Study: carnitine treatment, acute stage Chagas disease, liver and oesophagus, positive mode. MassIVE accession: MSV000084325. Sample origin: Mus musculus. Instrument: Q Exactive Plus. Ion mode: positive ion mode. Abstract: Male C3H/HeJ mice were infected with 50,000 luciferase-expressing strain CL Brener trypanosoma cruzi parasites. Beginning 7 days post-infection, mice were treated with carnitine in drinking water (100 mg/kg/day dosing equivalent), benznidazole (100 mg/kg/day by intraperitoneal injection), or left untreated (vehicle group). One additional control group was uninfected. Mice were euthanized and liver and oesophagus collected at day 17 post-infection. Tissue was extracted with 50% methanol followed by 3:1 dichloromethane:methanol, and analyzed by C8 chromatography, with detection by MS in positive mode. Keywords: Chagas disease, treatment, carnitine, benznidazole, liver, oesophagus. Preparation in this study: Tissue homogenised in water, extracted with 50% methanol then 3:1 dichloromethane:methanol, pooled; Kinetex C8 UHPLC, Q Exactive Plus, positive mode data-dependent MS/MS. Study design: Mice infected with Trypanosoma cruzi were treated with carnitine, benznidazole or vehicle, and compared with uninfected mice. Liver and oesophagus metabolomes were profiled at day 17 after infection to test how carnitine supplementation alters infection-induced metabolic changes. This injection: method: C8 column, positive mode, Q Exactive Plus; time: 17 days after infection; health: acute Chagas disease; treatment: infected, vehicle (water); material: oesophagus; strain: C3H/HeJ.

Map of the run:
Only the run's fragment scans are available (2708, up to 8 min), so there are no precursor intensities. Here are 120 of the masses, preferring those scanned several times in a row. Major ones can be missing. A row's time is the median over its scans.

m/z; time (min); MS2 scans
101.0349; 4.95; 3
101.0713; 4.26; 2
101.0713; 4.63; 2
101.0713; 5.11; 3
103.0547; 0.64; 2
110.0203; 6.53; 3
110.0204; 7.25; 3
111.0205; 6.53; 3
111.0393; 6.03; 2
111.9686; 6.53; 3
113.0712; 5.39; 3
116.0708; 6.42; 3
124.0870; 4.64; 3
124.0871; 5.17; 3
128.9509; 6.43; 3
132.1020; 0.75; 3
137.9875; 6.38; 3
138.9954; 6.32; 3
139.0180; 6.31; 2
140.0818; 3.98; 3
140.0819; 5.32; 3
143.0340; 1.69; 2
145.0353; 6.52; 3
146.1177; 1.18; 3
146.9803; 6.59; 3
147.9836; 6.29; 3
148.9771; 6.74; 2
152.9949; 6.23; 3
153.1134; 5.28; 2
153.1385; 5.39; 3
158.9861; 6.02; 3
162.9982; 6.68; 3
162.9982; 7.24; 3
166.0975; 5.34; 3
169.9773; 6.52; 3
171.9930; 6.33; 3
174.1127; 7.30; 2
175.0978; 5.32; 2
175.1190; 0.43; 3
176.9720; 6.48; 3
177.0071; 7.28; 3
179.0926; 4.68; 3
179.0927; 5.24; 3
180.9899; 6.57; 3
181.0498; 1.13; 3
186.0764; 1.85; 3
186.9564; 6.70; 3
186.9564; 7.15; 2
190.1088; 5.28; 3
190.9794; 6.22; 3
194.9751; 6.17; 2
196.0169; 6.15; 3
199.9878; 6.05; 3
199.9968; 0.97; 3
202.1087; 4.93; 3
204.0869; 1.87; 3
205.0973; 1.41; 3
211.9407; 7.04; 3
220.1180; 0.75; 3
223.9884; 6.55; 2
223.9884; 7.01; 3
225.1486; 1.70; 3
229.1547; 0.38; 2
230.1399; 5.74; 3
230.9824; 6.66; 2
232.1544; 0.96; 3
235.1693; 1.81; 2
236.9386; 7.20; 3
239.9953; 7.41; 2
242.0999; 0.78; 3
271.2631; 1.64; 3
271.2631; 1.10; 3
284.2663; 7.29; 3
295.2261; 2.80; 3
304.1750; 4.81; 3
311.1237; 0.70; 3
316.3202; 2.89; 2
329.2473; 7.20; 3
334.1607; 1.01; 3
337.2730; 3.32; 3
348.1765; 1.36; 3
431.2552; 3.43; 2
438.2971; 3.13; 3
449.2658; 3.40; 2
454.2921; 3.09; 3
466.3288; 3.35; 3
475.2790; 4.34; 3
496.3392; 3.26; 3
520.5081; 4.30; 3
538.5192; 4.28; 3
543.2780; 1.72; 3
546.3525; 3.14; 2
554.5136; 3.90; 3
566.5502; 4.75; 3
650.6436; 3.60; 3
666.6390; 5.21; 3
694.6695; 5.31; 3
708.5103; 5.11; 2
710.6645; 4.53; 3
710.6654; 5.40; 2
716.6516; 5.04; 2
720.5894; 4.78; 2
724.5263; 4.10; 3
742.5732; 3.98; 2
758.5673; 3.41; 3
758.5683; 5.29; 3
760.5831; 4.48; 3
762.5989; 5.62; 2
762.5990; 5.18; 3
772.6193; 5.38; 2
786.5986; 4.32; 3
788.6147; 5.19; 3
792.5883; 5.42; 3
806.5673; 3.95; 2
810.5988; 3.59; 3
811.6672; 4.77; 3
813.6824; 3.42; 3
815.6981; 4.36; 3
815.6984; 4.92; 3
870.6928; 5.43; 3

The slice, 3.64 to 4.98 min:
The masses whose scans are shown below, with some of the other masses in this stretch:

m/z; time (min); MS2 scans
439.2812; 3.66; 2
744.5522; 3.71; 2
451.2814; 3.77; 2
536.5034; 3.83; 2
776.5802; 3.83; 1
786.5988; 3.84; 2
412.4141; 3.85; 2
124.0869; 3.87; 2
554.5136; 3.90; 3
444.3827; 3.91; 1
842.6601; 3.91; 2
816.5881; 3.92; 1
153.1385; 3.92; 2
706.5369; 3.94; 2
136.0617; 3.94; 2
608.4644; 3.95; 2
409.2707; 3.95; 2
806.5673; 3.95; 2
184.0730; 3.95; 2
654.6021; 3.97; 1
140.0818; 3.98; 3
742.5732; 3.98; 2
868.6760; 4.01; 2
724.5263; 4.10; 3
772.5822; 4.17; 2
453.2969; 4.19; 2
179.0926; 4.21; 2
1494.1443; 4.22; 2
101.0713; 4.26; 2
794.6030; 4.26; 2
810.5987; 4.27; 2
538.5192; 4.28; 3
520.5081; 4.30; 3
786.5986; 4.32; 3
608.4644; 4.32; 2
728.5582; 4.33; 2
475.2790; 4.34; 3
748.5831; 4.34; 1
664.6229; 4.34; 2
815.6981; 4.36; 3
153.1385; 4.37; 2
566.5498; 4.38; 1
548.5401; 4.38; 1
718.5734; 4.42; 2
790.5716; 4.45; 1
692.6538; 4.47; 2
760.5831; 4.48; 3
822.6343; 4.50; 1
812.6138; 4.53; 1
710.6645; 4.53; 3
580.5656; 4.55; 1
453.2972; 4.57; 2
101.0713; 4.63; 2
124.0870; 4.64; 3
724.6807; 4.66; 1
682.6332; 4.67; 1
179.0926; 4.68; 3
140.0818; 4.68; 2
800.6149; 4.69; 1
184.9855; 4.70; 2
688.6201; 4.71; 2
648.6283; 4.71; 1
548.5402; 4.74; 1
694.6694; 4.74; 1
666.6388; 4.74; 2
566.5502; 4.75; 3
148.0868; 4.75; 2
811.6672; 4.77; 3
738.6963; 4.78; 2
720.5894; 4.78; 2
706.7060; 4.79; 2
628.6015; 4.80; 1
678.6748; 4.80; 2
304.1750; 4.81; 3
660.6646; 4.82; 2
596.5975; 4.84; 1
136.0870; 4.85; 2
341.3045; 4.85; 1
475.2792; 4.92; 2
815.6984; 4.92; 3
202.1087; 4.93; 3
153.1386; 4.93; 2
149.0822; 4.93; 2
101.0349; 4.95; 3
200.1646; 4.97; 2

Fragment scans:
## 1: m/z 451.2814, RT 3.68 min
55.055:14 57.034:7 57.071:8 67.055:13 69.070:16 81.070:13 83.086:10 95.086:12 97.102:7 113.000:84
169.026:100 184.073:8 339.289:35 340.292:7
[M+H]+ of C22H43O7P; a weak lead is CCCCCCCCC=CCCCCCCCC(=O)OCC(O)COP(=O)(O)OC or something close to it. (p = 0.52). Class: Glycerophospholipids.
Possible structures for C22H43O7P [M+H]+ (probability):
0.49 CCCCCCCCC=CCCCCCCCC(=O)OCC(O)COP(=O)(O)OC
0.07 CCCCCCCCC=CCCCCCCCC(=O)OC(CO)COP(=O)(O)OC
0.44 other
Peaks:
m/z 55.055 C4H7+
m/z 57.034 C3H5O+
m/z 57.071 C4H9+
m/z 67.055 C5H7+
m/z 69.070 C5H9+
m/z 81.070 C6H9+
m/z 83.086 C6H11+
m/z 95.086 C7H11+
m/z 97.102 C7H13+
m/z 113.000 CH6O4P+
m/z 169.026 C4H10O5P+
m/z 339.289 C21H39O3+

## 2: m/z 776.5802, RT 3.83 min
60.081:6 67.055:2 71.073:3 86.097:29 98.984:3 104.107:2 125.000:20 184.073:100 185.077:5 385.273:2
Likely formula C42H82NO9P ([M+H]+, ion C42H83NO9P+). (p = 0.85). Class: Glycerophospholipids.
Peaks:
m/z 60.081 C3H10N+
m/z 86.097 C5H12N+
m/z 125.000 C2H6O4P+
m/z 184.073 C5H15NO4P+

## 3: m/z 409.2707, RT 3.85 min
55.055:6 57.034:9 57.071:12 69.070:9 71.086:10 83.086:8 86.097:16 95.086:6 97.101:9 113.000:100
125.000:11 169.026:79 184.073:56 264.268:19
By mass alone: 97.101 C7H13+, 95.086 C7H11+, 86.097 C5H12N+, 83.086 C6H11+, 71.086 C5H11+, 69.070 C5H9+, 57.071 C4H9+, 57.034 C3H5O+, 55.055 C4H7+.

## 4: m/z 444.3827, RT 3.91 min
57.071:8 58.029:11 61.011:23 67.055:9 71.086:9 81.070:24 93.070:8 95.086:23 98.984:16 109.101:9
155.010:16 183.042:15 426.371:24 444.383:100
Ion formula probably C29H50NO2+. This scan alone may not settle the call. (p = 0.71).
Peaks:
m/z 57.071 C4H9+
m/z 58.029 C2H4NO+
m/z 67.055 C5H7+
m/z 71.086 C5H11+
m/z 81.070 C6H9+
m/z 93.070 C7H9+
m/z 95.086 C7H11+
m/z 109.101 C8H13+
m/z 444.383 C29H50NO2+ (precursor)

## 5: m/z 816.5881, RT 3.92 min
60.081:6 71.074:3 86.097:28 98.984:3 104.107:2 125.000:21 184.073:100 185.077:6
Ion formula probably C46H84NNaO7P+. (p = 0.57). Class: Glycerophospholipids.
Peaks:
m/z 60.081 C3H10N+
m/z 86.097 C5H12N+

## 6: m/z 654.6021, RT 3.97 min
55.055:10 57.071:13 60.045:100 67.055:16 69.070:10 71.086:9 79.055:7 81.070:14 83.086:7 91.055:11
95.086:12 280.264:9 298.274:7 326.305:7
Ion formula probably C40H80NO5+. (p = 0.88).
Peaks:
m/z 55.055 C4H7+
m/z 57.071 C4H9+
m/z 60.045 C2H6NO+
m/z 67.055 C5H7+
m/z 69.070 C5H9+
m/z 71.086 C5H11+
m/z 79.055 C6H7+
m/z 81.070 C6H9+
m/z 83.086 C6H11+
m/z 91.055 C7H7+
m/z 95.086 C7H11+
m/z 280.264 C18H34NO+
m/z 298.274 C18H36NO2+
m/z 326.305 C20H40NO2+

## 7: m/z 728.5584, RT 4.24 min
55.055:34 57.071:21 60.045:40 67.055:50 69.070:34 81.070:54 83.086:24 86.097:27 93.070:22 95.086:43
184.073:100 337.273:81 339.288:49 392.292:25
Composition C41H79NO7P+; not identified further. (p = 0.94). Class: Glycerophospholipids.
Peaks:
m/z 55.055 C4H7+
m/z 57.071 C4H9+
m/z 60.045 C2H6NO+
m/z 67.055 C5H7+
m/z 69.070 C5H9+
m/z 81.070 C6H9+
m/z 83.086 C6H11+
m/z 86.097 C5H12N+
m/z 93.070 C7H9+
m/z 95.086 C7H11+
m/z 184.073 C5H15NO4P+
m/z 337.273 C21H37O3+
m/z 392.292 C20H43NO4P+

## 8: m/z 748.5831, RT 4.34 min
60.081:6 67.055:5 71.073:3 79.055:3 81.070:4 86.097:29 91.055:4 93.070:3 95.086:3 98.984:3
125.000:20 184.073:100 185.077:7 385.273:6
Level 3: PC 33:0 | C41H82NO8P | [M+H]+.
Peaks:
m/z 60.081 C3H10N+
m/z 67.055 C5H7+
m/z 86.097 C5H12N+
m/z 125.000 C2H6O4P+
m/z 184.073 C5H15NO4P+

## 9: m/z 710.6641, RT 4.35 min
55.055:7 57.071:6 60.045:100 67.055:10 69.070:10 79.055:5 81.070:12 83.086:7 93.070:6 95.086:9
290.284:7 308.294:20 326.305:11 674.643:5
Likely formula C44H87NO5 ([M+H]+, ion C44H88NO5+). (p = 0.96). Class: Sphingolipids.
Peaks:
m/z 55.055 C4H7+
m/z 57.071 C4H9+
m/z 60.045 C2H6NO+
m/z 67.055 C5H7+
m/z 69.070 C5H9+
m/z 79.055 C6H7+
m/z 81.070 C6H9+
m/z 83.086 C6H11+
m/z 93.070 C7H9+
m/z 95.086 C7H11+
m/z 290.284 C20H36N+
m/z 326.305 C20H40NO2+

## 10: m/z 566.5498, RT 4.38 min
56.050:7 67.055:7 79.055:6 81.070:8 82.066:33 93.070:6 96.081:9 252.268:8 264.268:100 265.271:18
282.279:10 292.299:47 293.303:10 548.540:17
[M+H]+ of Cer 36:1;O2, C36H71NO3 (rule-based lipid annotation).
Peaks:
m/z 56.050 C3H6N+
m/z 67.055 C5H7+
m/z 79.055 C6H7+
m/z 81.070 C6H9+
m/z 82.066 C5H8N+
m/z 93.070 C7H9+
m/z 96.081 C6H10N+
m/z 252.268 C17H34N+
m/z 264.268 C18H34N+
m/z 282.279 C18H36NO+
m/z 292.299 C20H38N+
m/z 548.540 C36H70NO2+ (H2O lost)

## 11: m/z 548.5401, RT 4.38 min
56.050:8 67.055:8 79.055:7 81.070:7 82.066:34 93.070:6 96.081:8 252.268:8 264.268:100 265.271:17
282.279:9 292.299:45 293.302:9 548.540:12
Appears at about the same time as scan 10, and together they fit one molecule, C36H71NO3, as [M+H]+ there and [M+H-H2O]+ here. That would make the ion C36H70NO2+.
Peaks:
m/z 56.050 C3H6N+
m/z 67.055 C5H7+
m/z 79.055 C6H7+
m/z 81.070 C6H9+
m/z 82.066 C5H8N+
m/z 93.070 C7H9+
m/z 96.081 C6H10N+
m/z 252.268 C17H34N+
m/z 264.268 C18H34N+
m/z 282.279 C18H36NO+
m/z 292.299 C20H38N+
m/z 548.540 C36H70NO2+ (precursor)

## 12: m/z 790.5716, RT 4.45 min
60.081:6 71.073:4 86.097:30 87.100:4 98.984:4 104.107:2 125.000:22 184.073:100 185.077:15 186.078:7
[M+H]+ of PC O-38:7, C46H80NO7P (rule-based lipid annotation). Sum composition; the individual chains are not resolved.
Peaks:
m/z 60.081 C3H10N+
m/z 86.097 C5H12N+
m/z 125.000 C2H6O4P+
m/z 184.073 C5H15NO4P+

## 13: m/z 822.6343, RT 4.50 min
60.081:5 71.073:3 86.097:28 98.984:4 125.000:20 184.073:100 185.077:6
ether phosphatidylcholine; PC O-40:5; C48H88NO7P; [M+H]+.
Peaks:
m/z 60.081 C3H10N+
m/z 86.097 C5H12N+
m/z 125.000 C2H6O4P+
m/z 184.073 C5H15NO4P+

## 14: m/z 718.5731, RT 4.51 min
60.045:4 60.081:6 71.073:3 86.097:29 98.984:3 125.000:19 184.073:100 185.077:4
[M+H]+ of PC O-32:1, C40H80NO7P (rule-based lipid annotation).
Peaks:
m/z 60.045 C2H6NO+
m/z 60.081 C3H10N+
m/z 86.097 C5H12N+
m/z 125.000 C2H6O4P+
m/z 184.073 C5H15NO4P+

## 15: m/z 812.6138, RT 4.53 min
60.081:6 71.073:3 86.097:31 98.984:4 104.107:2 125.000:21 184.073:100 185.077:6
PC 38:3, C46H86NO8P, [M+H]+; phosphatidylcholine by its class-specific fragments. Only the total of carbons and double bonds is known.
Peaks:
m/z 60.081 C3H10N+
m/z 86.097 C5H12N+
m/z 125.000 C2H6O4P+
m/z 184.073 C5H15NO4P+

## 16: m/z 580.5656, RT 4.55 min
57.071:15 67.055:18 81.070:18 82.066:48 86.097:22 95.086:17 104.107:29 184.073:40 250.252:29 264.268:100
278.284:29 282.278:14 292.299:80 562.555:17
Fragments are those of a ceramide. Mass fits Cer 37:1;O2, C37H73NO3, as [M+H]+.
Peaks:
m/z 57.071 C4H9+
m/z 67.055 C5H7+
m/z 81.070 C6H9+
m/z 82.066 C5H8N+
m/z 95.086 C7H11+
m/z 250.252 C17H32N+
m/z 278.284 C19H36N+
m/z 282.278 C18H36NO+
m/z 292.299 C20H38N+
m/z 562.555 C37H72NO2+ (H2O lost)

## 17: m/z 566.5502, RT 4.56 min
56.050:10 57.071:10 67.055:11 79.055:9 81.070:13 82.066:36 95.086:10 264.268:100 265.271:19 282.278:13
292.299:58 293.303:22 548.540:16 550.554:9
ceramide; Cer 36:1;O2; C36H71NO3; [M+H]+.
Peaks:
m/z 56.050 C3H6N+
m/z 57.071 C4H9+
m/z 67.055 C5H7+
m/z 79.055 C6H7+
m/z 81.070 C6H9+
m/z 82.066 C5H8N+
m/z 95.086 C7H11+
m/z 264.268 C18H34N+
m/z 292.299 C20H38N+
m/z 548.540 C36H70NO2+ (H2O lost)

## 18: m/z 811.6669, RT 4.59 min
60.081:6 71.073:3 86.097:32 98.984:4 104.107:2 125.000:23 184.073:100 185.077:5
SM 42:3;O2, C47H91N2O6P, [M+H]+; sphingomyelin by its class-specific fragments.
Peaks:
m/z 60.081 C3H10N+
m/z 86.097 C5H12N+
m/z 125.000 C2H6O4P+
m/z 184.073 C5H15NO4P+

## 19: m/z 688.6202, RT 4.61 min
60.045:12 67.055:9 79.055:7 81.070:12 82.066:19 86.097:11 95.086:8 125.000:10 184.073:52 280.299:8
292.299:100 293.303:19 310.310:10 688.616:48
By mass alone: 95.086 C7H11+, 86.097 C5H12N+, 82.066 C5H8N+, 81.070 C6H9+, 79.055 C6H7+, 67.055 C5H7+, 60.045 C2H6NO+.

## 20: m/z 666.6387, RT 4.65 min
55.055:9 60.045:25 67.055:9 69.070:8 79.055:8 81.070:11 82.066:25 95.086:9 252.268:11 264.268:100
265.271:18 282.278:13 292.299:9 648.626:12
Likely formula C42H83NO4 ([M+H]+, ion C42H84NO4+). (p = 0.98). Class: Sphingolipids.
Peaks:
m/z 55.055 C4H7+
m/z 60.045 C2H6NO+
m/z 67.055 C5H7+
m/z 69.070 C5H9+
m/z 79.055 C6H7+
m/z 81.070 C6H9+
m/z 82.066 C5H8N+
m/z 95.086 C7H11+
m/z 252.268 C17H34N+
m/z 264.268 C18H34N+
m/z 282.278 C18H36NO+

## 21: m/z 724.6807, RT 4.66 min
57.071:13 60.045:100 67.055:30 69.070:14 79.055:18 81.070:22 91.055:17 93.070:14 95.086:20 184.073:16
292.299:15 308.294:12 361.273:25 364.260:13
Precursor ion composition C45H90NO5+; no structure assigned.
Peaks:
m/z 57.071 C4H9+
m/z 67.055 C5H7+
m/z 69.070 C5H9+
m/z 79.055 C6H7+
m/z 81.070 C6H9+
m/z 91.055 C7H7+
m/z 93.070 C7H9+
m/z 95.086 C7H11+
m/z 308.294 C20H38NO+
m/z 361.273 C23H37O3+

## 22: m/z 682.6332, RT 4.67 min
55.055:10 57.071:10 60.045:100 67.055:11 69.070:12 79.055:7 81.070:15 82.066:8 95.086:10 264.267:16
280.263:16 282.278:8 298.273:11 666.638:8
Likely formula C42H83NO5 ([M+H]+, ion C42H84NO5+). (p = 0.97). Class: Sphingolipids.
Peaks:
m/z 55.055 C4H7+
m/z 57.071 C4H9+
m/z 60.045 C2H6NO+
m/z 67.055 C5H7+
m/z 69.070 C5H9+
m/z 79.055 C6H7+
m/z 81.070 C6H9+
m/z 82.066 C5H8N+
m/z 95.086 C7H11+
m/z 280.263 C18H34NO+

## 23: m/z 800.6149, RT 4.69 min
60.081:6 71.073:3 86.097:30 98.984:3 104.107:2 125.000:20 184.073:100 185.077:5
Composition C45H87NO8P+; not identified further. (p = 1.00). Class: Glycerophospholipids.
Peaks:
m/z 60.081 C3H10N+
m/z 86.097 C5H12N+
m/z 125.000 C2H6O4P+
m/z 184.073 C5H15NO4P+

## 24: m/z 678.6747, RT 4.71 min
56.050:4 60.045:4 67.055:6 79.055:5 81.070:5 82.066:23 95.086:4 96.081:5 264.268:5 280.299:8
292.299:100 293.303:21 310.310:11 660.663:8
Likely formula C44H87NO3 ([M+H]+, ion C44H88NO3+). (p = 0.97). Class: Sphingolipids.
Peaks:
m/z 56.050 C3H6N+
m/z 60.045 C2H6NO+
m/z 67.055 C5H7+
m/z 79.055 C6H7+
m/z 81.070 C6H9+
m/z 82.066 C5H8N+
m/z 95.086 C7H11+
m/z 96.081 C6H10N+
m/z 264.268 C18H34N+
m/z 280.299 C19H38N+
m/z 292.299 C20H38N+
m/z 310.310 C20H40NO+

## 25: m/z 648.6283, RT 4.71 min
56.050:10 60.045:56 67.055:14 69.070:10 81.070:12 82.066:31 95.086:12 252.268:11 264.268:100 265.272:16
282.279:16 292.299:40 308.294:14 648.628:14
Appears at about the same time as scan 20, and together they fit one molecule, C42H83NO4, as [M+H]+ there and [M+H-H2O]+ here. Going by this scan only: Fragments are those of a ceramide. Mass fits Cer 42:2;O2, C42H81NO3, as [M+H]+.
Peaks:
m/z 56.050 C3H6N+
m/z 60.045 C2H6NO+
m/z 67.055 C5H7+
m/z 69.070 C5H9+
m/z 81.070 C6H9+
m/z 82.066 C5H8N+
m/z 95.086 C7H11+
m/z 252.268 C17H34N+
m/z 264.268 C18H34N+
m/z 282.279 C18H36NO+
m/z 292.299 C20H38N+
m/z 308.294 C20H38NO+
m/z 648.628 C42H82NO3+ (precursor)

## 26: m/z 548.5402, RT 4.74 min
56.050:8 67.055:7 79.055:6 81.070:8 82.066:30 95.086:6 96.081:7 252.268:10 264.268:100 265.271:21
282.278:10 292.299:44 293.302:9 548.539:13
Elutes with scan 17, and together they fit one molecule, C36H71NO3, as [M+H]+ there and [M+H-H2O]+ here. Level 3: Cer 36:1;O2 | C36H71NO3 | [M+H-H2O]+.
Peaks:
m/z 56.050 C3H6N+
m/z 67.055 C5H7+
m/z 79.055 C6H7+
m/z 81.070 C6H9+
m/z 82.066 C5H8N+
m/z 95.086 C7H11+
m/z 96.081 C6H10N+
m/z 252.268 C17H34N+
m/z 264.268 C18H34N+
m/z 282.278 C18H36NO+
m/z 292.299 C20H38N+
m/z 548.539 C36H70NO2+ (precursor)

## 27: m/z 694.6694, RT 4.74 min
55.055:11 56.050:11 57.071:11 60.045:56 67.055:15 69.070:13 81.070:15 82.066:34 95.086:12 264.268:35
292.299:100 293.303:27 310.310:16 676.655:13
Likely formula C44H87NO4 ([M+H]+, ion C44H88NO4+). (p = 0.93). Class: Sphingolipids.
Peaks:
m/z 55.055 C4H7+
m/z 56.050 C3H6N+
m/z 57.071 C4H9+
m/z 60.045 C2H6NO+
m/z 67.055 C5H7+
m/z 69.070 C5H9+
m/z 81.070 C6H9+
m/z 82.066 C5H8N+
m/z 95.086 C7H11+
m/z 264.268 C18H34N+
m/z 292.299 C20H38N+
m/z 310.310 C20H40NO+

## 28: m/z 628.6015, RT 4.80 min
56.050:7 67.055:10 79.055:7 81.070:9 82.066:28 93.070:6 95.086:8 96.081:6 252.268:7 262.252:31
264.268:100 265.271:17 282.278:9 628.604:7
Cer 42:3;O2, C42H79NO3, [M+H-H2O]+; ceramide by its class-specific fragments. Only the total of carbons and double bonds is known.
Peaks:
m/z 56.050 C3H6N+
m/z 67.055 C5H7+
m/z 79.055 C6H7+
m/z 81.070 C6H9+
m/z 82.066 C5H8N+
m/z 93.070 C7H9+
m/z 95.086 C7H11+
m/z 96.081 C6H10N+
m/z 252.268 C17H34N+
m/z 262.252 C18H32N+
m/z 264.268 C18H34N+
m/z 282.278 C18H36NO+
m/z 628.604 C42H78NO2+ (precursor)

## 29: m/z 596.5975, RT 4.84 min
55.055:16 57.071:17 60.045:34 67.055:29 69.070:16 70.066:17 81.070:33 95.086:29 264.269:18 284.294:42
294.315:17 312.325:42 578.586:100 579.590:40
A weak lead: Cer 38:0;O2, C38H77NO3, [M+H]+. (p = 0.55).
Peaks:
m/z 55.055 C4H7+
m/z 57.071 C4H9+
m/z 60.045 C2H6NO+
m/z 67.055 C5H7+
m/z 69.070 C5H9+
m/z 70.066 C4H8N+
m/z 81.070 C6H9+
m/z 95.086 C7H11+
m/z 264.269 C18H34N+
m/z 284.294 C18H38NO+
m/z 294.315 C20H40N+
m/z 312.325 C20H42NO+
m/z 578.586 C38H76NO2+ (H2O lost)

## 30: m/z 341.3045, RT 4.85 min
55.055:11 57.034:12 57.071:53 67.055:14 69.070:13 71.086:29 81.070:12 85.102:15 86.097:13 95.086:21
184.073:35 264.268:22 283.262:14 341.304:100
By mass alone: 95.086 C7H11+, 86.097 C5H12N+, 85.102 C6H13+, 81.070 C6H9+, 71.086 C5H11+, 69.070 C5H9+, 67.055 C5H7+, 57.071 C4H9+, 57.034 C3H5O+, 55.055 C4H7+.

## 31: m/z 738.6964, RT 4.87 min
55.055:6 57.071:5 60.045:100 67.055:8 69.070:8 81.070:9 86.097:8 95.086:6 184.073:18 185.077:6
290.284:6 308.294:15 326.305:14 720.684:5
A weak lead: Cer 46:1;O4, C46H91NO5, [M+H]+. (p = 0.61).
Peaks:
m/z 55.055 C4H7+
m/z 57.071 C4H9+
m/z 60.045 C2H6NO+
m/z 67.055 C5H7+
m/z 69.070 C5H9+
m/z 81.070 C6H9+
m/z 86.097 C5H12N+
m/z 95.086 C7H11+
m/z 290.284 C20H36N+
m/z 308.294 C20H38NO+
m/z 326.305 C20H40NO2+

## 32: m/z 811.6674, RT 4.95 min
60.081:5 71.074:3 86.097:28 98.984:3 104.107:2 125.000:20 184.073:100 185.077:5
Fragments are those of a sphingomyelin. Mass fits SM 42:3;O2, C47H91N2O6P, as [M+H]+.
Peaks:
m/z 60.081 C3H10N+
m/z 86.097 C5H12N+
m/z 125.000 C2H6O4P+
m/z 184.073 C5H15NO4P+

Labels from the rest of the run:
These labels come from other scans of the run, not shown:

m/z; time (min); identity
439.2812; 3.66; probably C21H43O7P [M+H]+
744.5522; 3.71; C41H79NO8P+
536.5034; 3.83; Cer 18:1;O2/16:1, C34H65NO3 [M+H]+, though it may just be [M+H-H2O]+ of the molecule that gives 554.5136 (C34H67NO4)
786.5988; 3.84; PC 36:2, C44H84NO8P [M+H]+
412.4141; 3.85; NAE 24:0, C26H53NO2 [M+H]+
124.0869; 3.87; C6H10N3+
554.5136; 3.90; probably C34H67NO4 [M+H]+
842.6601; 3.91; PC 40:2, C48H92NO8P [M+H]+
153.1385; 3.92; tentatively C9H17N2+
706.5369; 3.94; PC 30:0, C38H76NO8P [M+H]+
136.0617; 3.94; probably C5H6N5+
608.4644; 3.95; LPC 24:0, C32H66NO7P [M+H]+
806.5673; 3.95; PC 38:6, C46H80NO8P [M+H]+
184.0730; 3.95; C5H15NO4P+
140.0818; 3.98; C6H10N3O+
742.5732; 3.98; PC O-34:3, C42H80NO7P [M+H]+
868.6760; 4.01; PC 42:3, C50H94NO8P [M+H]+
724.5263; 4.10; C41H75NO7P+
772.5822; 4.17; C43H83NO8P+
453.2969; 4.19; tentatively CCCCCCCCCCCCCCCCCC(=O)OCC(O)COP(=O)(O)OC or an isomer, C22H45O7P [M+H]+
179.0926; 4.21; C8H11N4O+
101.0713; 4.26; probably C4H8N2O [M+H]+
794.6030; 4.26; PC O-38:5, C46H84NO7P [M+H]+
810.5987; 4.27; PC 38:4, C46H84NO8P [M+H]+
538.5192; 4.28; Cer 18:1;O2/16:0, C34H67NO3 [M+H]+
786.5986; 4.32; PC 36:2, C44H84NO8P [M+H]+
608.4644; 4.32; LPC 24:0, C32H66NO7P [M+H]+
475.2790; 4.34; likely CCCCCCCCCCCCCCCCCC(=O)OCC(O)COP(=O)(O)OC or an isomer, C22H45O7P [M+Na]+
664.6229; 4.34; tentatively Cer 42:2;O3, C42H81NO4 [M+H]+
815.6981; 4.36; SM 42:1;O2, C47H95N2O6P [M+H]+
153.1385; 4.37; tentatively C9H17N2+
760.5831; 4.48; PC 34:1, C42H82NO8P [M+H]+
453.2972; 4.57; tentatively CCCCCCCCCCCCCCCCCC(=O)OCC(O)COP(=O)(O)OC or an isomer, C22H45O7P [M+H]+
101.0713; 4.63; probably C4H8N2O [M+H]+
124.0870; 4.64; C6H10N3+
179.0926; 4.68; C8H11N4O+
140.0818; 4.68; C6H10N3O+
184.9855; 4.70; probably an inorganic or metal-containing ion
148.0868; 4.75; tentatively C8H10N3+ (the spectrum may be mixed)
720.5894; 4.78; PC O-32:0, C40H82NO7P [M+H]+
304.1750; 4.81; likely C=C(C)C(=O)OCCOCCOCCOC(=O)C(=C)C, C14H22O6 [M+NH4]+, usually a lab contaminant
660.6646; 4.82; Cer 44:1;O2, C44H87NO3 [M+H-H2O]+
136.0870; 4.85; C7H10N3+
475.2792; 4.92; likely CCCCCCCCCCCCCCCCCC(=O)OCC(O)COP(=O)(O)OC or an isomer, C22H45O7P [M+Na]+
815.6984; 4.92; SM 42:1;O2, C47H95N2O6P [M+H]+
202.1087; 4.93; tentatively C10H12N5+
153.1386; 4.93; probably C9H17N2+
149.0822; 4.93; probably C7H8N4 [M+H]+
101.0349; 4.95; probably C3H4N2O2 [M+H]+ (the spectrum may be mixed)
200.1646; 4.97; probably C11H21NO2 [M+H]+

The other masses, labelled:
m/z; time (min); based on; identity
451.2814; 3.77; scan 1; tentatively CCCCCCCCC=CCCCCCCCC(=O)OCC(O)COP(=O)(O)OC or an isomer, C22H43O7P [M+H]+
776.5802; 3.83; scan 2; probably C42H82NO9P [M+H]+
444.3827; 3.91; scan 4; tentatively C29H50NO2+
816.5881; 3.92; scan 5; tentatively C46H84NNaO7P+
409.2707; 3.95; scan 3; not assigned
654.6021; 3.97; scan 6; tentatively C40H80NO5+
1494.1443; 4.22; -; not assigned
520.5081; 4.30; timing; probably [M+H-H2O]+ of the molecule that gives 538.5192 (Cer 18:1;O2/16:0)
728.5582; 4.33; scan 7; C41H79NO7P+
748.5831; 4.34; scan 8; PC 33:0, C41H82NO8P [M+H]+
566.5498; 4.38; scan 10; Cer 36:1;O2, C36H71NO3 [M+H]+
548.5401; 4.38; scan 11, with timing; probably [M+H-H2O]+ of the molecule that gives 566.5498 (Cer 36:1;O2)
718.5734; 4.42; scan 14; PC O-32:1, C40H80NO7P [M+H]+
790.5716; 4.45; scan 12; PC O-38:7, C46H80NO7P [M+H]+
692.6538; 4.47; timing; probably [M+H-H2O]+ of the molecule that gives 710.6645 (C44H87NO5)
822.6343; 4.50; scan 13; PC O-40:5, C48H88NO7P [M+H]+
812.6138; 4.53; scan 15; PC 38:3, C46H86NO8P [M+H]+
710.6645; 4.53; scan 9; probably C44H87NO5 [M+H]+
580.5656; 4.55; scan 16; Cer 37:1;O2, C37H73NO3 [M+H]+
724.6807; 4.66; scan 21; C45H90NO5+
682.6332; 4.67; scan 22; probably C42H83NO5 [M+H]+
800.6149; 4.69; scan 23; C45H87NO8P+
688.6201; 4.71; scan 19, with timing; probably [M+Na]+ of the molecule that gives 666.6388 (C42H83NO4)
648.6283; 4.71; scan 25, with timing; Cer 42:2;O2, C42H81NO3 [M+H]+, though it may just be [M+H-H2O]+ of the molecule that gives 666.6388 (C42H83NO4)
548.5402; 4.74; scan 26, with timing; probably [M+H-H2O]+ of the molecule that gives 566.5502 (Cer 36:1;O2)
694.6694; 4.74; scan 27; probably C44H87NO4 [M+H]+
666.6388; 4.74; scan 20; probably C42H83NO4 [M+H]+
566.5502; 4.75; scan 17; Cer 36:1;O2, C36H71NO3 [M+H]+
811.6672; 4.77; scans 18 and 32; SM 42:3;O2, C47H91N2O6P [M+H]+
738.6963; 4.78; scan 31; tentatively Cer 46:1;O4, C46H91NO5 [M+H]+
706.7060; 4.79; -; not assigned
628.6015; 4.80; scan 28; Cer 42:3;O2, C42H79NO3 [M+H-H2O]+
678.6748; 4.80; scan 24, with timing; probably [M+H]+ of the molecule that gives 660.6646 (Cer 44:1;O2)
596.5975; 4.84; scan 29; tentatively Cer 38:0;O2, C38H77NO3 [M+H]+
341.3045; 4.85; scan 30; not assigned

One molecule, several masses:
- At 4.28 min, 2 masses probably come from one molecule, Cer 18:1;O2/16:0 (C34H67NO3): 538.5192 [M+H]+ and 520.5081 [M+H-H2O]+.
- At 4.38 min, 2 masses probably come from one molecule, Cer 36:1;O2 (C36H71NO3): 566.5498 [M+H]+ and 548.5401 [M+H-H2O]+.
- At 4.53 min, 2 masses probably come from one molecule, C44H87NO5: 710.6645 [M+H]+ and 692.6538 [M+H-H2O]+.
- At 4.74 min, 2 masses probably come from one molecule, C42H83NO4: 666.6388 [M+H]+ and 688.6201 [M+Na]+.
- At 4.75 min, 2 masses probably come from one molecule, Cer 36:1;O2 (C36H71NO3): 566.5502 [M+H]+ and 548.5402 [M+H-H2O]+.
- At 4.82 min, 2 masses probably come from one molecule, Cer 44:1;O2 (C44H87NO3): 660.6646 [M+H-H2O]+ and 678.6748 [M+H]+.